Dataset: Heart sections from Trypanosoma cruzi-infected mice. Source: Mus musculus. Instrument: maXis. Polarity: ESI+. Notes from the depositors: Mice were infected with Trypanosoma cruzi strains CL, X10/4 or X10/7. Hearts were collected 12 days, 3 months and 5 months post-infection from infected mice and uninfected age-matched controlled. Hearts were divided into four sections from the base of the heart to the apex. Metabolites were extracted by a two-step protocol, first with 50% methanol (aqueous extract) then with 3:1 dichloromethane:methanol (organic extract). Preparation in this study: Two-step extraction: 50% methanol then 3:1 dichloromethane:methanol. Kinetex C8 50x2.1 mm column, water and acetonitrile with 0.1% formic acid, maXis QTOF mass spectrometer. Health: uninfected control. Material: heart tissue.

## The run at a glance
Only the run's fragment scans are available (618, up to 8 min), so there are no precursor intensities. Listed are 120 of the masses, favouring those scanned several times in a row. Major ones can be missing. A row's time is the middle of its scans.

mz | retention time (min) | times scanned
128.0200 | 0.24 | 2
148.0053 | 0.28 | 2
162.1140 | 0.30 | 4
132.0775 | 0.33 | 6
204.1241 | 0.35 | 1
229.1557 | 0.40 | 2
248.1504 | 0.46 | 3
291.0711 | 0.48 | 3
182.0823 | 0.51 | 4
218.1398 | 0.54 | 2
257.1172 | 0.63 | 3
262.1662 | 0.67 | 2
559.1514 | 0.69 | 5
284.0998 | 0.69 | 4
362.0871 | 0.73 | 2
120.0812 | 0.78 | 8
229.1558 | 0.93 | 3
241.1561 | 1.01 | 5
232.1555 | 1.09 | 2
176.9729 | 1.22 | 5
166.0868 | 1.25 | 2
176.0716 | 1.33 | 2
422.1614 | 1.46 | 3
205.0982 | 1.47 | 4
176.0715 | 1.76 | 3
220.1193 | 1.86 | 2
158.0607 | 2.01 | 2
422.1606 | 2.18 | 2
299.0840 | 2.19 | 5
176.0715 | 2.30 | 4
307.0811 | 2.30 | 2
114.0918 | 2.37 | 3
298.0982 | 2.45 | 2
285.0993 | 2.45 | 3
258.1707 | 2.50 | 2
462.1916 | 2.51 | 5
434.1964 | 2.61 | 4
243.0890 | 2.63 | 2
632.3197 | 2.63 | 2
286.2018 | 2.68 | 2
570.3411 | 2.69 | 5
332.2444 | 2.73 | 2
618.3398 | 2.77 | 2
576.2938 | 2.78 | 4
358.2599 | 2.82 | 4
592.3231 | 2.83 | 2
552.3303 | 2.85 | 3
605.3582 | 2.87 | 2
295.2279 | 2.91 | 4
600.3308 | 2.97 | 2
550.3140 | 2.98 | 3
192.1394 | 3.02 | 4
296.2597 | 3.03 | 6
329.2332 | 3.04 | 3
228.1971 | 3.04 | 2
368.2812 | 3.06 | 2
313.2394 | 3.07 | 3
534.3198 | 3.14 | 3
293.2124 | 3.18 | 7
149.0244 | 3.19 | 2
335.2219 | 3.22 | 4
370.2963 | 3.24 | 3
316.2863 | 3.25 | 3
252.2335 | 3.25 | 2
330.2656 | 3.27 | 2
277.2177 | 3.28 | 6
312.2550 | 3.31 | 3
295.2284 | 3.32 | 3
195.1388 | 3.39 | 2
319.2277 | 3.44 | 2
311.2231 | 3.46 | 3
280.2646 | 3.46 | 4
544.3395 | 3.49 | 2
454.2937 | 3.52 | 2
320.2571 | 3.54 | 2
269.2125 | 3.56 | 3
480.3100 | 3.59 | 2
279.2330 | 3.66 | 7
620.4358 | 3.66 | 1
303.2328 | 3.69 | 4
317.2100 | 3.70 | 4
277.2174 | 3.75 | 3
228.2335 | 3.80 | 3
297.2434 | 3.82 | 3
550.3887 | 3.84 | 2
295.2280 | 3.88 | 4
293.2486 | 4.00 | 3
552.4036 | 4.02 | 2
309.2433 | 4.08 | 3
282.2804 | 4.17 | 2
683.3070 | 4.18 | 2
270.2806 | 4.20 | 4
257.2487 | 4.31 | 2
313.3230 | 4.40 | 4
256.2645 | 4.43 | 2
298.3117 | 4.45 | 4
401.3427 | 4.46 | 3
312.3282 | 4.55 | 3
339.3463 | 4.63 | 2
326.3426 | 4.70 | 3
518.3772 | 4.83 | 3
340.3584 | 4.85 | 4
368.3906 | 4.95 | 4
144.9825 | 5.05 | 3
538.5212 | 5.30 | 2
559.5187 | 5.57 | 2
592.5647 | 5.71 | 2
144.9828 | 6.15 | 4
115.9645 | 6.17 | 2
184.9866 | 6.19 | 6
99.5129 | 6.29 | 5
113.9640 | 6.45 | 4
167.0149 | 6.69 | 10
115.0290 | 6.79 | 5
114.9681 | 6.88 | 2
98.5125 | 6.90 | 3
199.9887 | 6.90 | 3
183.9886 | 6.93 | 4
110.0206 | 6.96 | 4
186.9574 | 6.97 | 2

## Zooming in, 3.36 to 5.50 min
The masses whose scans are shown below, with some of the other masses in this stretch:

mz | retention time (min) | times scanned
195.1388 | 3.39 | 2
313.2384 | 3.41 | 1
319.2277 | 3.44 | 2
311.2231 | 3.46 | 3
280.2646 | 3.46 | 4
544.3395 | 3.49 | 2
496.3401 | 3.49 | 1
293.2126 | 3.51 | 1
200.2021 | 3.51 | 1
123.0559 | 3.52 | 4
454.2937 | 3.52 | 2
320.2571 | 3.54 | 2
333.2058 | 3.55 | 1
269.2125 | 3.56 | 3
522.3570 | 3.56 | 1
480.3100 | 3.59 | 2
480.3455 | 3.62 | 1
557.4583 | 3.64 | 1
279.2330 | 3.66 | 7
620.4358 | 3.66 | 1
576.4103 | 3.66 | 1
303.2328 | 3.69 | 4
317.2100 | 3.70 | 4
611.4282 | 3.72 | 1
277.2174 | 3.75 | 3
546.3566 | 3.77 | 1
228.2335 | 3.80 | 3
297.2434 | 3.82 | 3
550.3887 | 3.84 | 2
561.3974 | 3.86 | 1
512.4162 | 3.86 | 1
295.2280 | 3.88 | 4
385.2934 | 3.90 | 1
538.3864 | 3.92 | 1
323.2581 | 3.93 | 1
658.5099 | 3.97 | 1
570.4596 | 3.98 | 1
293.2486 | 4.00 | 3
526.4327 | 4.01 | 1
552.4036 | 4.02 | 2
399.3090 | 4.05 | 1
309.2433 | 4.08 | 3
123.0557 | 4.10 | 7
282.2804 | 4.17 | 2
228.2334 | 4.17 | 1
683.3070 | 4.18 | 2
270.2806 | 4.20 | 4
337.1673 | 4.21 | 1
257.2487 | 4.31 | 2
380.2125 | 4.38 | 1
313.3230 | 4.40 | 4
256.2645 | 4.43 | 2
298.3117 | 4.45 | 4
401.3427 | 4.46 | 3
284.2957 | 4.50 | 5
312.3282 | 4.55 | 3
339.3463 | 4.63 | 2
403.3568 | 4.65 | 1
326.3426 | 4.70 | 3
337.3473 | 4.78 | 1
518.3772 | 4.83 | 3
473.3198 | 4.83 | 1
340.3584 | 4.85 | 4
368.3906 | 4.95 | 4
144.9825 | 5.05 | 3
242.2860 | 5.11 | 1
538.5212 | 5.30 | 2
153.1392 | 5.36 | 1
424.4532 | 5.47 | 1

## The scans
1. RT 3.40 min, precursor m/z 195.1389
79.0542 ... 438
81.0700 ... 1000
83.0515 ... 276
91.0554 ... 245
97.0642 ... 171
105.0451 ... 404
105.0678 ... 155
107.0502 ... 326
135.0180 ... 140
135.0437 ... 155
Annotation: Ion C12H19O2+, likely [M+H]+ of C12H18O2; structure open.
Peaks: 107.0502 C7H7O+ loss of C5H12O | 97.0642 C6H9O+ loss of C6H10O | 91.0554 C7H7+ | 81.0700 C6H9+ | 79.0542 C6H7+
Candidates for C12H18O2 [M+H]+, with the chance of each: Sedanolide, CCCCC1OC(=O)C2=CCCCC21 (0.32) | 6-(1-hydroxycyclohexyl)cyclohex-2-en-1-one, O=C1C=CCCC1C1(O)CCCCC1 (0.06) | other (0.62)

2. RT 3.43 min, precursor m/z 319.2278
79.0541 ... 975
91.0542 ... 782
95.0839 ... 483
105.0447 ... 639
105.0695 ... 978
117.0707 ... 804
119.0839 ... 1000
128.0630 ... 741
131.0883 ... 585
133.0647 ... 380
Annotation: Ion formula C20H31O3+; adduct and structure open.
Peaks: 133.0647 C9H9O+ | 128.0630 C10H8+• | 117.0707 C9H9+ | 105.0695 C8H9+ | 91.0542 C7H7+ | 79.0541 C6H7+

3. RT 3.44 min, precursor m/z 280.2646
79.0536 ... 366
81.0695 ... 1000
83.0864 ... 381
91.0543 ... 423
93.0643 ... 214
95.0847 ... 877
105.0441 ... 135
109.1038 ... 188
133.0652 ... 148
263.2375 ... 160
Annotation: Ion formula C18H34NO+; adduct and structure open.
Peaks: 263.2375 C18H31O+ loss of NH3 | 95.0847 C7H11+ | 91.0543 C7H7+ | 83.0864 C6H11+ | 81.0695 C6H9+ | 79.0536 C6H7+

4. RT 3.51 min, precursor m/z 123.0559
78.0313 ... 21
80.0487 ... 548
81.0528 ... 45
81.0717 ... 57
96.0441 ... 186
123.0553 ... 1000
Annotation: [M+H]+ of C6H6N2O, probably Nicotinamide, NC(=O)c1cccnc1. Likely class: Pyridines and derivatives.
Peaks: 123.0553 C6H7N2O+ (precursor) | 96.0441 C5H6NO+ loss of HCN | 80.0487 C5H6N+ loss of HNCO
Candidates for C6H6N2O [M+H]+, with the chance of each: Nicotinamide, NC(=O)c1cccnc1 (0.89) | other (0.11)

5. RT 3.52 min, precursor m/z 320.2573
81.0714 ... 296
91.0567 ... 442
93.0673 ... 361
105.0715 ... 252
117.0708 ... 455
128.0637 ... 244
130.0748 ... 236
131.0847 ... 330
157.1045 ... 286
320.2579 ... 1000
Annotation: Ion formula C20H34NO2+; adduct and structure open. A better scan would help confirm this. Much of the strong signal is not assigned to this ion.

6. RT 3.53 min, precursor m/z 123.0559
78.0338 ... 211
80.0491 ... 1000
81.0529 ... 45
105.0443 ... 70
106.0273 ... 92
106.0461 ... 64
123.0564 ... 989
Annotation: [M+H]+ of C6H6N2O, probably Nicotinamide, NC(=O)c1cccnc1. Likely class: Pyridines and derivatives.
Peaks: 123.0564 C6H7N2O+ (precursor) | 105.0443 C6H5N2+ loss of H2O | 80.0491 C5H6N+ loss of HNCO | 78.0338 C5H4N+ loss of CH3NO
Candidates for C6H6N2O [M+H]+, with the chance of each: Nicotinamide, NC(=O)c1cccnc1 (0.88) | other (0.12)

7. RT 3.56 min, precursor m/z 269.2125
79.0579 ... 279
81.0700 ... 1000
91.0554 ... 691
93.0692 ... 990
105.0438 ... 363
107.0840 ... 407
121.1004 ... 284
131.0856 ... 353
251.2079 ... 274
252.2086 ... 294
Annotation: Ion formula probably C16H29O3+.

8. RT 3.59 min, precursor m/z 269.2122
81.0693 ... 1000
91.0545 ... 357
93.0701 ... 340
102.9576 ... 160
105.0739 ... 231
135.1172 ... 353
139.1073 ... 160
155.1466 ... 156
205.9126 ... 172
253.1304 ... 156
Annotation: Ion formula probably C16H29O3+. Much of the strong signal is not assigned to this ion.

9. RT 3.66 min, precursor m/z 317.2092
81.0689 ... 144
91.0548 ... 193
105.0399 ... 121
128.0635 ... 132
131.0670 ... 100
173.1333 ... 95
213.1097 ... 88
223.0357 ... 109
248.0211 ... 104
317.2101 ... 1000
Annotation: Ion formula probably C18H30NaO3+.

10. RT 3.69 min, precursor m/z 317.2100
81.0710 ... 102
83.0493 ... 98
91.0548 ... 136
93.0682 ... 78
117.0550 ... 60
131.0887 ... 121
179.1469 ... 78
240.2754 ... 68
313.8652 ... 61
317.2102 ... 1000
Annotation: Ion formula probably C20H29O3+. A better scan would help confirm this.

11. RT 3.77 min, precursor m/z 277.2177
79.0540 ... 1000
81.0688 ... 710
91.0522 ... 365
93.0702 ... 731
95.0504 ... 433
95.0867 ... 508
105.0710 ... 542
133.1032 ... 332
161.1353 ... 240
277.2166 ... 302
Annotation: Ion formula C18H29O2+; adduct and structure open. A better scan would help confirm this.

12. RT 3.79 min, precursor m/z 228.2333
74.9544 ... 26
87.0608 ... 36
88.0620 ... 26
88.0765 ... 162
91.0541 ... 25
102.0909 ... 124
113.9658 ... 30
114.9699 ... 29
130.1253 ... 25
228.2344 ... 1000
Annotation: Ion C14H30NO+, likely [M+H]+ of C14H29NO; structure open.

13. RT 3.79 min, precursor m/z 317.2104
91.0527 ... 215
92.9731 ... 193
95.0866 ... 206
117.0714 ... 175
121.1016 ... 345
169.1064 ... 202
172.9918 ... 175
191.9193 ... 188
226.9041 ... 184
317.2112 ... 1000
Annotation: Ion formula probably C20H29O3+. A better scan would help confirm this. Much of the strong signal is not assigned to this ion.

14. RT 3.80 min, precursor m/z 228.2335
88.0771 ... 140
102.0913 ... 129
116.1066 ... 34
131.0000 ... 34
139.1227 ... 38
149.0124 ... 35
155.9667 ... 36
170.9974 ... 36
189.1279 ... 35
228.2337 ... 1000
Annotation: Ion formula probably C14H30NO+.

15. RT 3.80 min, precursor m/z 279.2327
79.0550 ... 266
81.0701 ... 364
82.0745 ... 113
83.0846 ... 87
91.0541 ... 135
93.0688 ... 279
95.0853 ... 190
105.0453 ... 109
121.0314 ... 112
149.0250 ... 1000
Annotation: Ion formula C18H31O2+; adduct and structure open. Much of the strong signal is not assigned to this ion.

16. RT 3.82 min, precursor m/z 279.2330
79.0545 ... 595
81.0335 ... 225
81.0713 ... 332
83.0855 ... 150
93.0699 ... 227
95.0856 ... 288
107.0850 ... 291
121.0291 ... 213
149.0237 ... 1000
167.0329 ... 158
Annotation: Ion formula C18H31O2+; adduct and structure open.
Peaks: 107.0850 C8H11+ | 95.0856 C7H11+ | 93.0699 C7H9+ | 83.0855 C6H11+ | 81.0335 C5H5O+ | 79.0545 C6H7+

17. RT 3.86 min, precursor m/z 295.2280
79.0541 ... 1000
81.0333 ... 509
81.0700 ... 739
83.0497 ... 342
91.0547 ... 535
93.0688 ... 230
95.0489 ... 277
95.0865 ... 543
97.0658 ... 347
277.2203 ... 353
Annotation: Ion formula C18H31O3+; adduct and structure open. A better scan would help confirm this.
Peaks: 97.0658 C6H9O+ | 95.0865 C7H11+ | 95.0489 C6H7O+ | 93.0688 C7H9+ | 91.0547 C7H7+ | 83.0497 C5H7O+ | 81.0700 C6H9+ | 81.0333 C5H5O+ | 79.0541 C6H7+

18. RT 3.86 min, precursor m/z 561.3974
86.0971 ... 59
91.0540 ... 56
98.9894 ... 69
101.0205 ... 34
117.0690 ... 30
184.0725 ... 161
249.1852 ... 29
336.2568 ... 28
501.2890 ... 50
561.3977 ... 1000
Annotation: Low-mass fragments fit 91.0540 C7H7+, 86.0971 C5H12N+. Often a marker: 91.0540 (benzyl or tropylium); isomers are possible. Formula: undetermined. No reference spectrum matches.

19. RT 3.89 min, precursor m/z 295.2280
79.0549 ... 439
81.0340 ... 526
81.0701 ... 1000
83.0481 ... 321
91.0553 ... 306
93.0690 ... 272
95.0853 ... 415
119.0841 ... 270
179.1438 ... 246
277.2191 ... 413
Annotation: Ion formula C18H31O3+; adduct and structure open. A better scan would help confirm this.
Peaks: 179.1438 C12H19O+ | 95.0853 C7H11+ | 93.0690 C7H9+ | 91.0553 C7H7+ | 83.0481 C5H7O+ | 81.0701 C6H9+ | 81.0340 C5H5O+ | 79.0549 C6H7+

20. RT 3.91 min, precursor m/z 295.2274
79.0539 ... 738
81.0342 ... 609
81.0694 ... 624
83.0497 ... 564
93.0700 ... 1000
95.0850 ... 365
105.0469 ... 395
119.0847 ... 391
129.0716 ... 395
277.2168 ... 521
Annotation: Ion formula C18H31O3+; adduct and structure open. A better scan would help confirm this.
Peaks: 277.2168 C18H29O2+ loss of H2O | 119.0847 C9H11+ | 95.0850 C7H11+ | 93.0700 C7H9+ | 83.0497 C5H7O+ | 81.0694 C6H9+ | 81.0342 C5H5O+ | 79.0539 C6H7+

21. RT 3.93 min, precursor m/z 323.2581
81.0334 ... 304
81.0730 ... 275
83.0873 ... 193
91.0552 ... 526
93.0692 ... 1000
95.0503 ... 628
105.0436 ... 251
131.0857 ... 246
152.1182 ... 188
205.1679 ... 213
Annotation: Ion formula C20H35O3+; adduct and structure open. Much of the strong signal is not assigned to this ion.

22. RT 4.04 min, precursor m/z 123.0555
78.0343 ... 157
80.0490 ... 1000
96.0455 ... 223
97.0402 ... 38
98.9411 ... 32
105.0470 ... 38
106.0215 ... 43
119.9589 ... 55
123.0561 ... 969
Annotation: [M+H]+ of C6H6N2O, probably Nicotinamide, NC(=O)c1cccnc1. Likely class: Pyridines and derivatives.
Peaks: 123.0561 C6H7N2O+ (precursor) | 96.0455 C5H6NO+ loss of HCN | 80.0490 C5H6N+ loss of HNCO | 78.0343 C5H4N+ loss of CH3NO
Candidates for C6H6N2O [M+H]+, with the chance of each: Nicotinamide, NC(=O)c1cccnc1 (0.89) | other (0.11)

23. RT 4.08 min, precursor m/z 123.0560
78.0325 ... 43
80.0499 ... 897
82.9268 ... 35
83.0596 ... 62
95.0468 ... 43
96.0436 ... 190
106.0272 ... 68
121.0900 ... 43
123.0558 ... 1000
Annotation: [M+H]+ of C6H6N2O, probably Nicotinamide, NC(=O)c1cccnc1. Likely class: Pyridines and derivatives.
Peaks: 123.0558 C6H7N2O+ (precursor) | 96.0436 C5H6NO+ loss of HCN | 80.0499 C5H6N+ loss of HNCO
Candidates for C6H6N2O [M+H]+, with the chance of each: Nicotinamide, NC(=O)c1cccnc1 (0.88) | other (0.12)

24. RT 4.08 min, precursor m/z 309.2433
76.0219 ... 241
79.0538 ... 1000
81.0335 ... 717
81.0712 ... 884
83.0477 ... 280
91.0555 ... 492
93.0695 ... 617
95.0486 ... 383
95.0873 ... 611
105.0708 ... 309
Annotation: Ion C19H33O3+, likely [M+H]+ of C19H32O3; structure open.
Peaks: 105.0708 C8H9+ | 95.0486 C6H7O+ | 93.0695 C7H9+ | 91.0555 C7H7+ | 81.0712 C6H9+ | 81.0335 C5H5O+ | 79.0538 C6H7+

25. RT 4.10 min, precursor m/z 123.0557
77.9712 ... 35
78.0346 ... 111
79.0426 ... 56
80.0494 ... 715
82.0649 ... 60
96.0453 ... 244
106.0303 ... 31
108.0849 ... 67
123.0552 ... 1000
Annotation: [M+H]+ of C6H6N2O, probably Nicotinamide, NC(=O)c1cccnc1. Likely class: Pyridines and derivatives.
Peaks: 123.0552 C6H7N2O+ (precursor) | 96.0453 C5H6NO+ loss of HCN | 80.0494 C5H6N+ loss of HNCO | 78.0346 C5H4N+ loss of CH3NO
Candidates for C6H6N2O [M+H]+, with the chance of each: Nicotinamide, NC(=O)c1cccnc1 (0.89) | other (0.11)

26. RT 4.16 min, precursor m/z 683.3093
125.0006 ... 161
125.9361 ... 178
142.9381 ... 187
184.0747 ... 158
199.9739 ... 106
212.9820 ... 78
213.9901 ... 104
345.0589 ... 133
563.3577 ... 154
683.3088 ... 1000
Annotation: Formula: undetermined. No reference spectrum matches.

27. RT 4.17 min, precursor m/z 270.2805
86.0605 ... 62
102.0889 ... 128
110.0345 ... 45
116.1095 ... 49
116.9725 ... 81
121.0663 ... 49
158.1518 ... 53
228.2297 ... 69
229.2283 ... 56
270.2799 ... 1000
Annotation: Ion formula probably C17H36NO+. A better scan would help confirm this.

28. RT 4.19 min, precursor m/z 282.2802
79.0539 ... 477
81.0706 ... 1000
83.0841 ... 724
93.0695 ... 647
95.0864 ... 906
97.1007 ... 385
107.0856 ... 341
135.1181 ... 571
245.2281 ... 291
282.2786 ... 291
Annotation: Ion C18H36NO+, likely [M+H]+ of C18H35NO; structure open.
Peaks: 282.2786 C18H36NO+ (precursor) | 135.1181 C10H15+ | 107.0856 C8H11+ | 97.1007 C7H13+ | 95.0864 C7H11+ | 93.0695 C7H9+ | 81.0706 C6H9+ | 79.0539 C6H7+

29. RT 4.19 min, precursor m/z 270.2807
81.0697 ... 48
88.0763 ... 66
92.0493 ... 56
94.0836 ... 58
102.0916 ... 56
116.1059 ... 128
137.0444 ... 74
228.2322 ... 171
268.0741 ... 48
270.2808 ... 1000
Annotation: Ion formula probably C17H36NO+.

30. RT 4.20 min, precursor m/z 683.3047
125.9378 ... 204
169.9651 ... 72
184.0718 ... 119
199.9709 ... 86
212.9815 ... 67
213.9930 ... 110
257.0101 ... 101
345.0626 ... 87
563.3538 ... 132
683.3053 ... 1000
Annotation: Formula: undetermined. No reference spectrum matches.

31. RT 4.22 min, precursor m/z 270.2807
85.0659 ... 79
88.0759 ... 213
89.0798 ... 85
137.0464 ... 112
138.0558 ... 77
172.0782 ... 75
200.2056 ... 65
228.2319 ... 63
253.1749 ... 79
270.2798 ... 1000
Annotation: Ion C17H36NO+, likely [M+H]+ of C17H35NO; structure open.

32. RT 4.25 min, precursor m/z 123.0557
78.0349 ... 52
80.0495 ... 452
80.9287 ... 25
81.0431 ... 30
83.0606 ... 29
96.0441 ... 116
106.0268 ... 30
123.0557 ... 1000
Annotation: [M+H]+ of C6H6N2O, probably Nicotinamide, NC(=O)c1cccnc1. Likely class: Pyridines and derivatives.
Peaks: 123.0557 C6H7N2O+ (precursor) | 96.0441 C5H6NO+ loss of HCN | 80.0495 C5H6N+ loss of HNCO | 78.0349 C5H4N+ loss of CH3NO
Candidates for C6H6N2O [M+H]+, with the chance of each: Nicotinamide, NC(=O)c1cccnc1 (0.89) | other (0.11)

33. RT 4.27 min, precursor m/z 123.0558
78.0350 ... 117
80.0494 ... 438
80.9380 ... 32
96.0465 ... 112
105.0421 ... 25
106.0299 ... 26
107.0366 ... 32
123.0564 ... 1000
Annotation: [M+H]+ of C6H6N2O, probably Nicotinamide, NC(=O)c1cccnc1. Likely class: Pyridines and derivatives.
Peaks: 123.0564 C6H7N2O+ (precursor) | 106.0299 C6H4NO+ loss of NH3 | 80.0494 C5H6N+ loss of HNCO | 78.0350 C5H4N+ loss of CH3NO
Candidates for C6H6N2O [M+H]+, with the chance of each: Nicotinamide, NC(=O)c1cccnc1 (0.90) | other (0.10)

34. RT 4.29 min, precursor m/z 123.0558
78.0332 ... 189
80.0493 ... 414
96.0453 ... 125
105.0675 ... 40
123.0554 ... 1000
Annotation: [M+H]+ of C6H6N2O, probably Nicotinamide, NC(=O)c1cccnc1. Likely class: Pyridines and derivatives.
Peaks: 123.0554 C6H7N2O+ (precursor) | 96.0453 C5H6NO+ loss of HCN | 80.0493 C5H6N+ loss of HNCO | 78.0332 C5H4N+ loss of CH3NO
Candidates for C6H6N2O [M+H]+, with the chance of each: Nicotinamide, NC(=O)c1cccnc1 (0.89) | other (0.11)

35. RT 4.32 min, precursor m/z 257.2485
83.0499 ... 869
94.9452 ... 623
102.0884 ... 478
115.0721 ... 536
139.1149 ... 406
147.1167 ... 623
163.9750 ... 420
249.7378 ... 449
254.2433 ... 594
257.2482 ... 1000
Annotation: Ion formula probably C16H33O2+.

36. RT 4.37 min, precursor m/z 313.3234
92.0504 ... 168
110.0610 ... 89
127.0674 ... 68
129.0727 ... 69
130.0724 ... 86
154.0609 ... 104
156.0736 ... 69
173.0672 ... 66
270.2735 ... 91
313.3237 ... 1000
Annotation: Low-mass fragments fit 110.0610 C6H8NO+, 92.0504 C6H6N+. Formula: undetermined. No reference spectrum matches.

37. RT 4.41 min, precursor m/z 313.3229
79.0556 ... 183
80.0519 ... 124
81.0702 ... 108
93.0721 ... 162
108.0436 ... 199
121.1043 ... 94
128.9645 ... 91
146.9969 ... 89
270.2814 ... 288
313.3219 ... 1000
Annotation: Low-mass fragments fit 81.0702 C6H9+, 79.0556 C6H7+. Candidate ion formulas, none certain: C19H41N2O+, score 0.10. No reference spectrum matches.

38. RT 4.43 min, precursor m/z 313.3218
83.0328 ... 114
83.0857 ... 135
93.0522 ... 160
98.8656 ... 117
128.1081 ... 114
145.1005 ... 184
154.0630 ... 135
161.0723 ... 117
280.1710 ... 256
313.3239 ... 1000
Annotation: Low-mass fragments fit 128.1081 C7H14NO+, 83.0857 C6H11+. Formula: undetermined. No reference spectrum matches.

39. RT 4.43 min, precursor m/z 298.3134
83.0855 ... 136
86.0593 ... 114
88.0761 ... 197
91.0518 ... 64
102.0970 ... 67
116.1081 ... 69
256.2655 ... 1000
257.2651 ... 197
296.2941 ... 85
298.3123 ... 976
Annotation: Ion C19H40NO+, likely [M+H]+ of C19H39NO; structure open.
Peaks: 298.3123 C19H40NO+ (precursor) | 256.2655 C16H34NO+ loss of C3H6 | 116.1081 C6H14NO+ | 88.0761 C4H10NO+ | 86.0593 C4H8NO+ | 83.0855 C6H11+

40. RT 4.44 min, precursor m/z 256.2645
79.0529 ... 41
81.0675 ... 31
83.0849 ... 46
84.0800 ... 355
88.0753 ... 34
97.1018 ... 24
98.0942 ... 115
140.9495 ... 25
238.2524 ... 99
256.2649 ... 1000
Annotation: Ion formula probably C16H34NO+. A better scan would help confirm this.
Peaks: 256.2649 C16H34NO+ (precursor) | 238.2524 C16H32N+ loss of H2O | 97.1018 C7H13+ | 88.0753 C4H10NO+ | 84.0800 C5H10N+ | 83.0849 C6H11+
Candidates for C16H33NO [M+H]+, with the chance of each: 2-hexan-2-yl-4,4,6-trimethyl-2-propyl-1,3-oxazinane, CCCCC(C)C1(CCC)NC(C)(C)CC(C)O1 (0.07) | CC1(O)CCCCCCCCCCCCCNC1 (in silico) (0.03) | other (0.90)

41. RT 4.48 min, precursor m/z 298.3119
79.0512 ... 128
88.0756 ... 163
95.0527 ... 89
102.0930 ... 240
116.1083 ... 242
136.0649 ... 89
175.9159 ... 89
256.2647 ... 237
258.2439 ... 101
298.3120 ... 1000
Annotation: Ion C19H40NO+, likely [M+H]+ of C19H39NO; structure open.

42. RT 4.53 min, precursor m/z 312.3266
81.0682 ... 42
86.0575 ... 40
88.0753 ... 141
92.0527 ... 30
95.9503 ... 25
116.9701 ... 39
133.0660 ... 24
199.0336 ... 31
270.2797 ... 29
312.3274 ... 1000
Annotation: Ion formula probably C20H42NO+.

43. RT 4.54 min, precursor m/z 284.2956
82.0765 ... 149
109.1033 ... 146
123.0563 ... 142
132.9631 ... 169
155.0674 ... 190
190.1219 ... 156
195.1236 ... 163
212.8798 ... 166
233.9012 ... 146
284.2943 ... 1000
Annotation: Ion C18H38NO+, likely [M+H]+ of C18H37NO; structure open.

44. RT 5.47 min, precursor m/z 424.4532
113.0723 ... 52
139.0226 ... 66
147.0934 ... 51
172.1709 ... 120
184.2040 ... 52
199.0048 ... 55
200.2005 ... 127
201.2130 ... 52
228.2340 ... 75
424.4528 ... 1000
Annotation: Ion formula probably C28H58NO+.

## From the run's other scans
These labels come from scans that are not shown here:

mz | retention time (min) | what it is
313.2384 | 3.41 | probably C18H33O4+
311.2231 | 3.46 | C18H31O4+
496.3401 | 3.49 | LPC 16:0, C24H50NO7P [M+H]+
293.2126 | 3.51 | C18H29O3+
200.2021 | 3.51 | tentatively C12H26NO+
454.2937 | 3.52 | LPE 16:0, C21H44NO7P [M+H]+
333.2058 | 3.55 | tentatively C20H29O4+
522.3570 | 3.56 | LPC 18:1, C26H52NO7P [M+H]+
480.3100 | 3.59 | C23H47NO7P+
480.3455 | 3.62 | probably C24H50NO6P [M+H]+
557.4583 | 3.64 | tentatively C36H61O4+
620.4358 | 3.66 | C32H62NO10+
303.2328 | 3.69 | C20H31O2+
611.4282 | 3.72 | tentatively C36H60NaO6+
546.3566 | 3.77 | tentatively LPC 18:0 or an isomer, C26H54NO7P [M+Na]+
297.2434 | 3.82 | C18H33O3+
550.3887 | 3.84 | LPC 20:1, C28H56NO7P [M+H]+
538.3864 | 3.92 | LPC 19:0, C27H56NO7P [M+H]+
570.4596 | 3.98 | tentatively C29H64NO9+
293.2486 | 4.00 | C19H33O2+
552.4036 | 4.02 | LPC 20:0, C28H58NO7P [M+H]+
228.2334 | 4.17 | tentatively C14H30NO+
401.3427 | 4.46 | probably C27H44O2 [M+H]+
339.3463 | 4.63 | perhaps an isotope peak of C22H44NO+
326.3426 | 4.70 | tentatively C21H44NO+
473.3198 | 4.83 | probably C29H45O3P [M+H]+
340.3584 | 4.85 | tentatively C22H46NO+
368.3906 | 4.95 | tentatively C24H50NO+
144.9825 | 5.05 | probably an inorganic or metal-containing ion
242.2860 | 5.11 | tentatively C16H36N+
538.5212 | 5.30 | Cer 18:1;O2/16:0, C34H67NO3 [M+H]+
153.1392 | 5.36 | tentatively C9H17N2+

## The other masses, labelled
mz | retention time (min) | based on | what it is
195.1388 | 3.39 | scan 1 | probably C12H18O2 [M+H]+
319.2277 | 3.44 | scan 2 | C20H31O3+
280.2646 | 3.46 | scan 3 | C18H34NO+
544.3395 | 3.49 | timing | probably [M+Na]+ of the molecule that gives 522.3570 (LPC 18:1)
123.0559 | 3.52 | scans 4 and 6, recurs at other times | likely Nicotinamide, C6H6N2O [M+H]+ (perhaps background, or a peak's tail)
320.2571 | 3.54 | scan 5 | probably C20H34NO2+ (the spectrum may be mixed)
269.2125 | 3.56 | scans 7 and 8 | tentatively C16H29O3+
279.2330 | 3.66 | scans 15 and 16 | probably C18H31O2+ (the spectrum may be mixed)
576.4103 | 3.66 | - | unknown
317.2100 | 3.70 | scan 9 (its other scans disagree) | tentatively C18H30NaO3+
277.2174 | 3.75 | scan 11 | probably C18H29O2+
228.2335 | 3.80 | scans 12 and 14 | probably C14H29NO [M+H]+
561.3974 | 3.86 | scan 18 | unknown
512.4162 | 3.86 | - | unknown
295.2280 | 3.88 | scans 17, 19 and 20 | probably C18H31O3+
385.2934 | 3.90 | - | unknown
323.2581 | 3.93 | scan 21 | probably C20H35O3+ (the spectrum may be mixed)
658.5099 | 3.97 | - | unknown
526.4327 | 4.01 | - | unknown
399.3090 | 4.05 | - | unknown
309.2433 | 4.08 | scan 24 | probably C19H32O3 [M+H]+
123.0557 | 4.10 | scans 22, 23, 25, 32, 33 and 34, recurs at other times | likely Nicotinamide, C6H6N2O [M+H]+ (perhaps background, or a peak's tail)
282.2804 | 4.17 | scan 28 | probably C18H35NO [M+H]+
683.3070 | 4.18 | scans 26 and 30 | unknown
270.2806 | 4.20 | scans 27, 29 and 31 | probably C17H35NO [M+H]+
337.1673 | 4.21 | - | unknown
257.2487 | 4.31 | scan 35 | tentatively C16H33O2+
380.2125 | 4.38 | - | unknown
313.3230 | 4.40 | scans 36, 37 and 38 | unknown
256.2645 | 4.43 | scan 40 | tentatively C16H34NO+
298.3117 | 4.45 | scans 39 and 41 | probably C19H39NO [M+H]+
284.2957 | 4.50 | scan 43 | probably C18H37NO [M+H]+
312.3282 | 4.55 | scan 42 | tentatively C20H42NO+
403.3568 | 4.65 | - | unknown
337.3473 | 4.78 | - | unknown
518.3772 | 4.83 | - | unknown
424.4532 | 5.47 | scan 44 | tentatively C28H58NO+

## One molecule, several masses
- At 3.56 min, 2 masses probably come from one molecule, LPC 18:1 (C26H52NO7P): 522.3570 [M+H]+ and 544.3395 [M+Na]+.